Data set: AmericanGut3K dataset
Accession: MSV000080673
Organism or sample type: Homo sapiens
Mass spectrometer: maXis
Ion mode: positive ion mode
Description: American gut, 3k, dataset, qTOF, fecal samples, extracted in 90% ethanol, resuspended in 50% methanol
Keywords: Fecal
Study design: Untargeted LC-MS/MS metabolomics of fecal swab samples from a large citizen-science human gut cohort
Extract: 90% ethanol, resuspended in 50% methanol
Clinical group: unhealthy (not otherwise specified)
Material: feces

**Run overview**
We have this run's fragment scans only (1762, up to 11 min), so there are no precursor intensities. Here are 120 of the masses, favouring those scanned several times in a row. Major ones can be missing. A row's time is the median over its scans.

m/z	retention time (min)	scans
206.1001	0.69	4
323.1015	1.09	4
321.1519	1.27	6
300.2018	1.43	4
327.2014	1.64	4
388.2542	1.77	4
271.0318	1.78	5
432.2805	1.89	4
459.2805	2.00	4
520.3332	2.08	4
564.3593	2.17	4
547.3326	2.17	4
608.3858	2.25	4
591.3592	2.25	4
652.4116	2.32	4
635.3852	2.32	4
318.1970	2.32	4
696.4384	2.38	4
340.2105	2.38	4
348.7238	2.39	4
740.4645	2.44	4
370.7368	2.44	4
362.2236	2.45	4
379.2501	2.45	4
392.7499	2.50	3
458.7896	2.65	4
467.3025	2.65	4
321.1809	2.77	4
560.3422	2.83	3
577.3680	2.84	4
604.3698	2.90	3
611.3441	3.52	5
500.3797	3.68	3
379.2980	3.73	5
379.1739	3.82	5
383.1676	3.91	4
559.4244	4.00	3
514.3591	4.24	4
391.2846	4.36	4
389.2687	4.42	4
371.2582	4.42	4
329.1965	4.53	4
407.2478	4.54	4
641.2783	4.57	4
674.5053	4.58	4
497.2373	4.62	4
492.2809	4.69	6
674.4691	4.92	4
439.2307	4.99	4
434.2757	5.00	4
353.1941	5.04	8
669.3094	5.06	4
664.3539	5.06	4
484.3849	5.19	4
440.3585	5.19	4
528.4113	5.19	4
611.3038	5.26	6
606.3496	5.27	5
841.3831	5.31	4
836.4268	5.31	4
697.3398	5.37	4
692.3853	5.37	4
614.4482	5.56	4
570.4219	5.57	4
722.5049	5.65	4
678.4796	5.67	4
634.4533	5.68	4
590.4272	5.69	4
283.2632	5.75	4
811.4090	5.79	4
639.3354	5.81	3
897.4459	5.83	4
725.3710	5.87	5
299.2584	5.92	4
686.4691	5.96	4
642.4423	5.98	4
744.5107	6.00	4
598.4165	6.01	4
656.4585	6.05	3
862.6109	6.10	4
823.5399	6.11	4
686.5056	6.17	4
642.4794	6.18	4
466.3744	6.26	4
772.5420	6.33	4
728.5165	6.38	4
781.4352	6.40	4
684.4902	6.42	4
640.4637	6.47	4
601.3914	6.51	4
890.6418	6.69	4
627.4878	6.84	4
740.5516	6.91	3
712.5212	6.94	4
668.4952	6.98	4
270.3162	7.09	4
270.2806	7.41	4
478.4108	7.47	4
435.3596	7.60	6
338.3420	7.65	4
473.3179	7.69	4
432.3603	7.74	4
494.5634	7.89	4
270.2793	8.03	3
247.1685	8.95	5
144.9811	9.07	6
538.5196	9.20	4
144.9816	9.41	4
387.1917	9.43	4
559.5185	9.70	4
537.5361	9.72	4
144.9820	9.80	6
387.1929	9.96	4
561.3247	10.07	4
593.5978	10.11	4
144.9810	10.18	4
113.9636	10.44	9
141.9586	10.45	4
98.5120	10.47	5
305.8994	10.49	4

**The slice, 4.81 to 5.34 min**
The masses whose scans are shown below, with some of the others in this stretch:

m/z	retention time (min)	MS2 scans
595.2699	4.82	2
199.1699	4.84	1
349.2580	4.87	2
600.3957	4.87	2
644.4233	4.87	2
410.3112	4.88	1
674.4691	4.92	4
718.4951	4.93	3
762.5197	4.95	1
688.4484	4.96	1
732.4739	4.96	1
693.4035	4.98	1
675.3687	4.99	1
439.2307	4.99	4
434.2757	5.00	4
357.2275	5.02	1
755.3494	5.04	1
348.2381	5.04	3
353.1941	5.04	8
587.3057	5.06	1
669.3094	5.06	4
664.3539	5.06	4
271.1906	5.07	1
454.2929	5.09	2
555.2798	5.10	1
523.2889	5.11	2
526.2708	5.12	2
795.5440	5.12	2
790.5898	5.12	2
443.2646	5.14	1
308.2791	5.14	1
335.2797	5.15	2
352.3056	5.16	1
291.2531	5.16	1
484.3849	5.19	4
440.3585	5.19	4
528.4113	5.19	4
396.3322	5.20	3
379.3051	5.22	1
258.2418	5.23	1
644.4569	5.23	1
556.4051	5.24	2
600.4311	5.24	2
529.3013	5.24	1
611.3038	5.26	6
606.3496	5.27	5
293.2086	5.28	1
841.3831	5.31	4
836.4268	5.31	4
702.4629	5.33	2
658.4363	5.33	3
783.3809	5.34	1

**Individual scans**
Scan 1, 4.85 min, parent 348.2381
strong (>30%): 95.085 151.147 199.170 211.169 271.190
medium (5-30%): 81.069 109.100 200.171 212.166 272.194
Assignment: Likely formula C17H30O6 ([M+NH4]+, ion C17H34NO6+). Estimated probability 0.96.
Structure candidates for C17H30O6 [M+NH4]+, most likely first:
  CCCCCCCCC(OC(C)=O)C(COC(C)=O)OC(C)=O (in silico) (0.15)
  2,2-bis(acetyloxymethyl)nonyl acetate, CCCCCCCC(COC(C)=O)(COC(C)=O)COC(C)=O (0.09)
  (3,7-diacetyloxy-2,8-dimethylnonan-5-yl) acetate, CC(=O)OC(CC(OC(C)=O)C(C)C)CC(OC(C)=O)C(C)C (0.05)
  not listed (0.71)
Peaks:
  81.069 C6H9+
  95.085 C7H11+
  109.100 C8H13+
  151.147 C11H19+
  199.170 C12H23O2+
  211.169 C13H23O2+
  271.190 C15H27O4+ (C2H7NO2 lost)

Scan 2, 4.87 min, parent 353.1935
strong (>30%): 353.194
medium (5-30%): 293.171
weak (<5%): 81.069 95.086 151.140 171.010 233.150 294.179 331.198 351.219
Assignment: Appears at about the same time as scan 1, and the two masses fit one molecule, C17H30O6, as [M+NH4]+ there and [M+Na]+ here. So this ion is probably C17H30NaO6+.
Peaks:
  81.069 C6H9+
  95.086 C7H11+
  233.150 C13H22NaO2+
  293.171 C15H26NaO4+ (C2H4O2 lost)
  353.194 C17H30NaO6+ (precursor)

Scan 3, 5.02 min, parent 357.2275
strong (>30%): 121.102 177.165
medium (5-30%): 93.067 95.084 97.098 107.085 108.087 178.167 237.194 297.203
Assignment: Neutral losses: C6H12O6 to 177.165. Small ions: 121.102 C9H13+, 107.085 C8H11+. Formula: undetermined. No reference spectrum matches.

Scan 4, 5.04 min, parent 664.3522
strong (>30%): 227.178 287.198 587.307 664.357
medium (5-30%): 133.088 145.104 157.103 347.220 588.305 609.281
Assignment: Tentative composition C31H54NO14+. Another ion of the same compound would help confirm this. Estimated probability 0.70.
Peaks:
  227.178 C17H23+
  287.198 C19H27O2+
  347.220 C21H31O4+
  587.307 C29H47O12+ (C2H7NO2 lost)
  664.357 C31H54NO14+ (precursor)

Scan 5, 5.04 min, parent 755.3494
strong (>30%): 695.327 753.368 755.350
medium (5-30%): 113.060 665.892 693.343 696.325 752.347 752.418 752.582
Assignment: Neutral losses: C2H4O2 to 695.327. Small ions: 113.060 C6H9O2+. Formula: undetermined. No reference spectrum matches.

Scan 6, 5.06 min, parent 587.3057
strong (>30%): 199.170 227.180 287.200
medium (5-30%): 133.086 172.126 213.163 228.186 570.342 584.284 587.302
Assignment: Formula: undetermined. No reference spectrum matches.

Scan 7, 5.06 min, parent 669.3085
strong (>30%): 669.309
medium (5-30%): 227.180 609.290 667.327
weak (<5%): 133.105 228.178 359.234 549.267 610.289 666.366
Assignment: Tentative composition C31H50NaO14+. Estimated probability 0.71.
Peaks:
  227.180 C17H23+
  669.309 C31H50NaO14+ (precursor)

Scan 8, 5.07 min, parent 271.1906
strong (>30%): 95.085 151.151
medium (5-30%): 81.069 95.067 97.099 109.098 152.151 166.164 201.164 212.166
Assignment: Tentative composition C15H27O4+. The call may need more than this one scan. Some main peaks are unassigned, so the spectrum may be mixed.

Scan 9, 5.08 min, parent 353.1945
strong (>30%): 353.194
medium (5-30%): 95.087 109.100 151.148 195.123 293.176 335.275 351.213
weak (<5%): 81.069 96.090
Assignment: This mass peaks at the same time as that of scan 1, and together they fit one molecule, C17H30O6, as [M+NH4]+ there and [M+Na]+ here. From this scan alone: Small ions: 151.148 C11H19+, 109.100 C8H13+, 81.069 C6H9+. Formula: undetermined. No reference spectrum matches.

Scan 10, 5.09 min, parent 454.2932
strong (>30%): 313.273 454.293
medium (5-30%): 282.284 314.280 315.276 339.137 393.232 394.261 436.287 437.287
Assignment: Fragments are those of a lysophosphatidylethanolamine. Mass fits LPE 16:0, C21H44NO7P, as [M+H]+. The spectrum gives chain length, not branching or attachment site.
Peaks:
  313.273 C19H37O3+
  454.293 C21H45NO7P+ (precursor)

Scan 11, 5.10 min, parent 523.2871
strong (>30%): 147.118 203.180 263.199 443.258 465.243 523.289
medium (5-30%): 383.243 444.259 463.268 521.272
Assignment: Small ions: 147.118 C11H15+. Formula: undetermined. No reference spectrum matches.

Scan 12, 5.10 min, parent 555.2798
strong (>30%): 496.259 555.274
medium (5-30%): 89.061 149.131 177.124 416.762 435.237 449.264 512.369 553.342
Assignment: Formula: undetermined. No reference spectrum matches.

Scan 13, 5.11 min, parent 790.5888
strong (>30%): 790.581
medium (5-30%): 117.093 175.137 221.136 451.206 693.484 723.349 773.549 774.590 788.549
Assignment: Formula: undetermined. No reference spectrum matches.

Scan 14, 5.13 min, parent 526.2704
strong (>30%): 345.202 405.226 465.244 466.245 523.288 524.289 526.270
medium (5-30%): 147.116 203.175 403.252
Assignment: Small ions: 147.116 C11H15+. Formula: undetermined. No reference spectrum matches.

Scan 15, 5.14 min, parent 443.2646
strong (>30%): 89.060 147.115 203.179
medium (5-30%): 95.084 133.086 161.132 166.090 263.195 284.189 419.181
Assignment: Tentative composition C23H39O8+. Some main peaks are unassigned, so the spectrum may be mixed.

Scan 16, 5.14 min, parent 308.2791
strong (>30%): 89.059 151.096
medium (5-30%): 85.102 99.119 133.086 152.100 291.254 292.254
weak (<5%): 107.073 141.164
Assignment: [M+NH4]+ of C16H34O4; a weak lead is 2-[2-(2-decoxyethoxy)ethoxy]ethanol, CCCCCCCCCCOCCOCCOCCO or something close to it. Estimated probability 0.54.
Peaks:
  85.102 C6H13+
  151.096 C6H15O4+
  291.254 C16H35O4+ (NH3 lost)

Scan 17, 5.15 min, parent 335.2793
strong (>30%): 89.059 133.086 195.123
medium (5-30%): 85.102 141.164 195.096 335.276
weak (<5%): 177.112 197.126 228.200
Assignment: [M+H]+ of C18H38O5; a weak lead is 2-[2-[2-(2-decoxyethoxy)ethoxy]ethoxy]ethanol, CCCCCCCCCCOCCOCCOCCOCCO or something close to it. Estimated probability 0.53. Class: Organooxygen compounds.
Peaks:
  85.102 C6H13+
  141.164 C10H21+
  195.123 C8H19O5+
  335.276 C18H39O5+ (precursor)

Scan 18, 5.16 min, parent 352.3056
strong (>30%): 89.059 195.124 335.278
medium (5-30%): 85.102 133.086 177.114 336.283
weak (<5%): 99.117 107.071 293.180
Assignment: Comes out with scan 17, and together they fit one molecule, C18H38O5, as [M+H]+ there and [M+NH4]+ here. So this ion is probably C18H42NO5+.

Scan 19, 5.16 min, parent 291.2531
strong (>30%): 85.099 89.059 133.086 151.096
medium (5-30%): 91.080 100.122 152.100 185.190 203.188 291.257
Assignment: Comes out with scan 16, and the two masses fit one molecule, C16H34O4, as [M+NH4]+ there and [M+H]+ here. So this ion is probably C16H35O4+.
Structure candidates for C16H34O4 [M+H]+, most likely first:
  2-[2-(2-decoxyethoxy)ethoxy]ethanol, CCCCCCCCCCOCCOCCOCCO (0.17)
  not listed (0.83)
Peaks:
  151.096 C6H15O4+
  185.190 C12H25O+

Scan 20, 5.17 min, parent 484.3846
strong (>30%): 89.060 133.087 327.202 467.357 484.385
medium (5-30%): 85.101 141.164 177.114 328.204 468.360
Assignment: [M+NH4]+ of C24H50O8; a weak lead is CCCCCCCCCCOCCOCCOCCOCCOCCOCCOCCO or something close to it. Estimated probability 0.58. Class: Organooxygen compounds.
Peaks:
  85.101 C6H13+
  89.060 C4H9O2+
  141.164 C10H21+
  327.202 C14H31O8+
  467.357 C24H51O8+ (NH3 lost)
  484.385 C24H54NO8+ (precursor)

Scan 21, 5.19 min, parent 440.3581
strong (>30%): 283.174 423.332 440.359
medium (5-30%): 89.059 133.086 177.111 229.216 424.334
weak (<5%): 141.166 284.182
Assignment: [M+NH4]+ of C22H46O7; a weak lead is CCCCCCCCCCOCCOCCOCCOCCOCCOCCO or something close to it. Estimated probability 0.62. Class: Organooxygen compounds.
Peaks:
  89.059 C4H9O2+
  229.216 C14H29O2+
  283.174 C12H27O7+
  423.332 C22H47O7+ (NH3 lost)
  440.359 C22H50NO7+ (precursor)

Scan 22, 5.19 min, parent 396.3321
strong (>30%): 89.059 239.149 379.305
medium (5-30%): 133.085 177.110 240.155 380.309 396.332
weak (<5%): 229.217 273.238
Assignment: [M+NH4]+ of C20H42O6; a weak lead is 2-[2-[2-[2-(2-decoxyethoxy)ethoxy]ethoxy]ethoxy]ethanol, CCCCCCCCCCOCCOCCOCCOCCOCCO or something close to it. Estimated probability 0.54. Class: Organooxygen compounds.
Peaks:
  89.059 C4H9O2+
  239.149 C10H23O6+
  379.305 C20H43O6+ (NH3 lost)
  396.332 C20H46NO6+ (precursor)

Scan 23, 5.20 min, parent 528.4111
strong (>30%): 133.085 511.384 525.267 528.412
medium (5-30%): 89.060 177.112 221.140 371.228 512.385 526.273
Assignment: Likely formula C26H54O9 ([M+NH4]+, ion C26H58NO9+). Estimated probability 0.99.
Structure candidates for C26H54O9 [M+NH4]+, most likely first:
  CCCCCCCCCCOCCOCCOCCOCCOCCOCCOCCOCCO (0.45)
  CC(C)CCCCCCCOCCOCCOCCOCCOCCOCCOCCOCCO (0.05)
  CCCCCC(CCC)COCCOCCOCCOCCOCCOCCOCCOCCO (0.04)
  not listed (0.46)
Peaks:
  89.060 C4H9O2+
  221.140 C13H19NO2+•
  371.228 C16H35O9+
  511.384 C26H55O9+ (NH3 lost)
  528.412 C26H58NO9+ (precursor)

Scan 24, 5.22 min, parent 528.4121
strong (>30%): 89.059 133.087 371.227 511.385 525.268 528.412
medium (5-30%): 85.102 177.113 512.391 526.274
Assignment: Likely formula C26H54O9 ([M+NH4]+, ion C26H58NO9+). Estimated probability 0.98. Class: Organooxygen compounds.
Structure candidates for C26H54O9 [M+NH4]+, most likely first:
  CCCCCCCCCCOCCOCCOCCOCCOCCOCCOCCOCCO (0.45)
  CC(C)CCCCCCCOCCOCCOCCOCCOCCOCCOCCOCCO (0.05)
  CCCCCC(CCC)COCCOCCOCCOCCOCCOCCOCCOCCO (0.04)
  not listed (0.46)
Peaks:
  85.102 C6H13+
  89.059 C4H9O2+
  371.227 C16H35O9+
  511.385 C26H55O9+ (NH3 lost)
  528.412 C26H58NO9+ (precursor)

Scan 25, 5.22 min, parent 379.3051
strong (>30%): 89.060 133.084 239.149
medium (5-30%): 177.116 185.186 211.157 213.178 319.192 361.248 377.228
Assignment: Appears at about the same time as scan 22, and together they fit one molecule, C20H42O6, as [M+NH4]+ there and [M+H]+ here. That would make the ion C20H43O6+.

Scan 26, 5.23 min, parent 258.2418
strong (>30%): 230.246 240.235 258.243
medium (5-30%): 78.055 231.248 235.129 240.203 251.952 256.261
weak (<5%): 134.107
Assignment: Neutral losses: CO to 230.246. Small ions: 78.055 C2H8NO2+. Formula: undetermined. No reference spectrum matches.

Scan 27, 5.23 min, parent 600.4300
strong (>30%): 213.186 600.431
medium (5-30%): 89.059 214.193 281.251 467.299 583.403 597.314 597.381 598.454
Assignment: Neutral losses: NH3 to 583.403. Small ions: 89.059 C4H9O2+. Formula: undetermined. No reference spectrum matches.

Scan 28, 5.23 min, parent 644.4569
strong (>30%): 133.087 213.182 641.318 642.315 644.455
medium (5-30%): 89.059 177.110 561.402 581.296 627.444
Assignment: Small ions: 89.059 C4H9O2+. Commonly read as 89.059 (polyethylene glycol unit), though other structures fit. Formula: undetermined. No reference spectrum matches.

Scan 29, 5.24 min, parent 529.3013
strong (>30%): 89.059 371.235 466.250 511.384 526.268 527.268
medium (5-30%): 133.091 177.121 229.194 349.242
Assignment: Small ions: 89.059 C4H9O2+. Commonly read as 89.059 (polyethylene glycol unit), though other structures fit. Formula: undetermined. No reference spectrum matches.

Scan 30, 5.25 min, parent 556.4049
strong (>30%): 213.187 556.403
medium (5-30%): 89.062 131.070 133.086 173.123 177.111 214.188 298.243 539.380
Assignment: Neutral losses: NH3 to 539.380. Formula: undetermined. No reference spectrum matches.

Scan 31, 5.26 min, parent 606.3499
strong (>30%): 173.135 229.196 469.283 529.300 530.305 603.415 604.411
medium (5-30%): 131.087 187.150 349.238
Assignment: Formula: undetermined. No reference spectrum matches.

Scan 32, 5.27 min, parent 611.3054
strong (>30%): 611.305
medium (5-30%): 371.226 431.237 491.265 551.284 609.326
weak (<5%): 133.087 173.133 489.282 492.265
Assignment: Neutral losses: C2H4O2 to 551.284. Small ions: 173.133 C13H17+. Formula: undetermined. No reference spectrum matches.

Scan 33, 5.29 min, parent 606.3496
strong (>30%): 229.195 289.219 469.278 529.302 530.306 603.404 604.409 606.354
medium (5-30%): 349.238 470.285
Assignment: Formula: undetermined. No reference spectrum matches.

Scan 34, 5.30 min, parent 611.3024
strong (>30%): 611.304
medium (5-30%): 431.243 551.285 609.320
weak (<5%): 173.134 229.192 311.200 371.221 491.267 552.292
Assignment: Formula: undetermined. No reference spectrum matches.

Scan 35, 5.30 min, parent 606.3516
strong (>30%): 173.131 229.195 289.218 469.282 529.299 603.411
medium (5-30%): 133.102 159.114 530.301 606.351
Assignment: Tentative composition C30H48N5O8+. The call may need more than this one scan. Estimated probability 0.58.
Peaks:
  229.195 C17H25+
  529.299 C28H41N4O6+ (C2H7NO2 lost)
  606.351 C30H48N5O8+ (precursor)

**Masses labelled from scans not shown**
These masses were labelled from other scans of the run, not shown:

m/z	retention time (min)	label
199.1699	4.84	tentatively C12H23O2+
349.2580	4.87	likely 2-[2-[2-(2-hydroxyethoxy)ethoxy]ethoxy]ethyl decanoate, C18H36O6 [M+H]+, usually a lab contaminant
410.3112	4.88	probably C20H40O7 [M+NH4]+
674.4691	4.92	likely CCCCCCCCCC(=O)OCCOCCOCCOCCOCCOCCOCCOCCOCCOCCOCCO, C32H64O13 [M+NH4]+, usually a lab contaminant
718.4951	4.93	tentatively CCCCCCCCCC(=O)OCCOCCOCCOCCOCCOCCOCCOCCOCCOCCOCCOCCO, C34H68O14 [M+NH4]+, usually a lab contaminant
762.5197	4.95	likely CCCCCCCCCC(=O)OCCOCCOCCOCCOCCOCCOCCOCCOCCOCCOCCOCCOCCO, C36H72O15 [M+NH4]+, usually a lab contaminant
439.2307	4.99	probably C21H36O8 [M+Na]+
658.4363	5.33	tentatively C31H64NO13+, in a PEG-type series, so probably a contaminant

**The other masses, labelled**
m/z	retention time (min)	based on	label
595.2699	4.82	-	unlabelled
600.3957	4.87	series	likely a PEG-type polymer or detergent, in a series with steps of C2H4O
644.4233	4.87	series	likely a PEG-type polymer or detergent, in a series with steps of C2H4O
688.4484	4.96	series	likely a PEG-type polymer or detergent, in a series with steps of C2H4O
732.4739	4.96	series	likely a PEG-type polymer or detergent, in a series with steps of C2H4O
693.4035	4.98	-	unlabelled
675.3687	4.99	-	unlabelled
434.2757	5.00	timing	probably [M+NH4]+ of the molecule that gives 439.2307 (C21H36O8)
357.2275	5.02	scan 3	unlabelled
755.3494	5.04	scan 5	unlabelled
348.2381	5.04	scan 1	probably C17H30O6 [M+NH4]+
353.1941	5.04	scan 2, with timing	probably [M+Na]+ of the molecule that gives 348.2381 (C17H30O6)
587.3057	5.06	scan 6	unlabelled
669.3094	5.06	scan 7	tentatively C31H50NaO14+
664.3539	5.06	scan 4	tentatively C31H54NO14+
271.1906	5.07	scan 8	tentatively C15H27O4+ (the spectrum may be mixed)
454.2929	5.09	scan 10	LPE 16:0, C21H44NO7P [M+H]+
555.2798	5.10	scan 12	unlabelled
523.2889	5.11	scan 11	unlabelled
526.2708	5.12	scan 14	unlabelled
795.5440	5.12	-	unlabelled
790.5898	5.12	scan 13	unlabelled
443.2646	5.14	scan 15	tentatively C23H39O8+ (the spectrum may be mixed)
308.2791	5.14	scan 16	tentatively 2-[2-(2-decoxyethoxy)ethoxy]ethanol or an isomer, C16H34O4 [M+NH4]+, usually a lab contaminant
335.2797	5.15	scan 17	tentatively 2-[2-[2-(2-decoxyethoxy)ethoxy]ethoxy]ethanol or an isomer, C18H38O5 [M+H]+, usually a lab contaminant
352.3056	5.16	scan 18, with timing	probably [M+NH4]+ of the molecule that gives 335.2797 (C18H38O5), usually a lab contaminant
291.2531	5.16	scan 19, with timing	probably [M+H]+ of the molecule that gives 308.2791 (tentatively 2-[2-(2-decoxyethoxy)ethoxy]ethanol or an isomer), usually a lab contaminant
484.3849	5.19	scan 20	tentatively CCCCCCCCCCOCCOCCOCCOCCOCCOCCOCCO or an isomer, C24H50O8 [M+NH4]+, usually a lab contaminant
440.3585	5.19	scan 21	tentatively CCCCCCCCCCOCCOCCOCCOCCOCCOCCO or an isomer, C22H46O7 [M+NH4]+, usually a lab contaminant
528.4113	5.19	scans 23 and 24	probably C26H54O9 [M+NH4]+, in a PEG-type series, so probably a contaminant
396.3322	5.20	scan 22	tentatively 2-[2-[2-[2-(2-decoxyethoxy)ethoxy]ethoxy]ethoxy]ethanol or an isomer, C20H42O6 [M+NH4]+, usually a lab contaminant
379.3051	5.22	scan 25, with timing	probably [M+H]+ of the molecule that gives 396.3322 (C20H42O6), usually a lab contaminant
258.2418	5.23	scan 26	unlabelled
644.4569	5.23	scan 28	unlabelled
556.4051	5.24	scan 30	unlabelled
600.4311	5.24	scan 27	unlabelled
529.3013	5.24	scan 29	unlabelled
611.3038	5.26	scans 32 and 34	unlabelled
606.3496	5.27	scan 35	tentatively C30H48N5O8+
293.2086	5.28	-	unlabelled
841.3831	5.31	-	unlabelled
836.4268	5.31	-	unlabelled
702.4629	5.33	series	likely a PEG-type polymer or detergent, in a series with steps of C2H4O
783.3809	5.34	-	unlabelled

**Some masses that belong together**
- At 4.99 min, 2 masses probably come from one molecule, C21H36O8: 439.2307 [M+Na]+ and 434.2757 [M+NH4]+.
- At 5.04 min, 2 masses probably come from one molecule, C17H30O6: 348.2381 [M+NH4]+ and 353.1941 [M+Na]+.
- At 5.14 min, 2 masses probably come from one molecule, tentatively 2-[2-(2-decoxyethoxy)ethoxy]ethanol or an isomer (C16H34O4), usually a lab contaminant: 308.2791 [M+NH4]+ and 291.2531 [M+H]+.
- At 5.15 min, 2 masses probably come from one molecule, tentatively 2-[2-[2-(2-decoxyethoxy)ethoxy]ethoxy]ethanol or an isomer (C18H38O5), usually a lab contaminant: 335.2797 [M+H]+ and 352.3056 [M+NH4]+.
- At 5.20 min, 2 masses probably come from one molecule, tentatively 2-[2-[2-[2-(2-decoxyethoxy)ethoxy]ethoxy]ethoxy]ethanol or an isomer (C20H42O6), usually a lab contaminant: 396.3322 [M+NH4]+ and 379.3051 [M+H]+.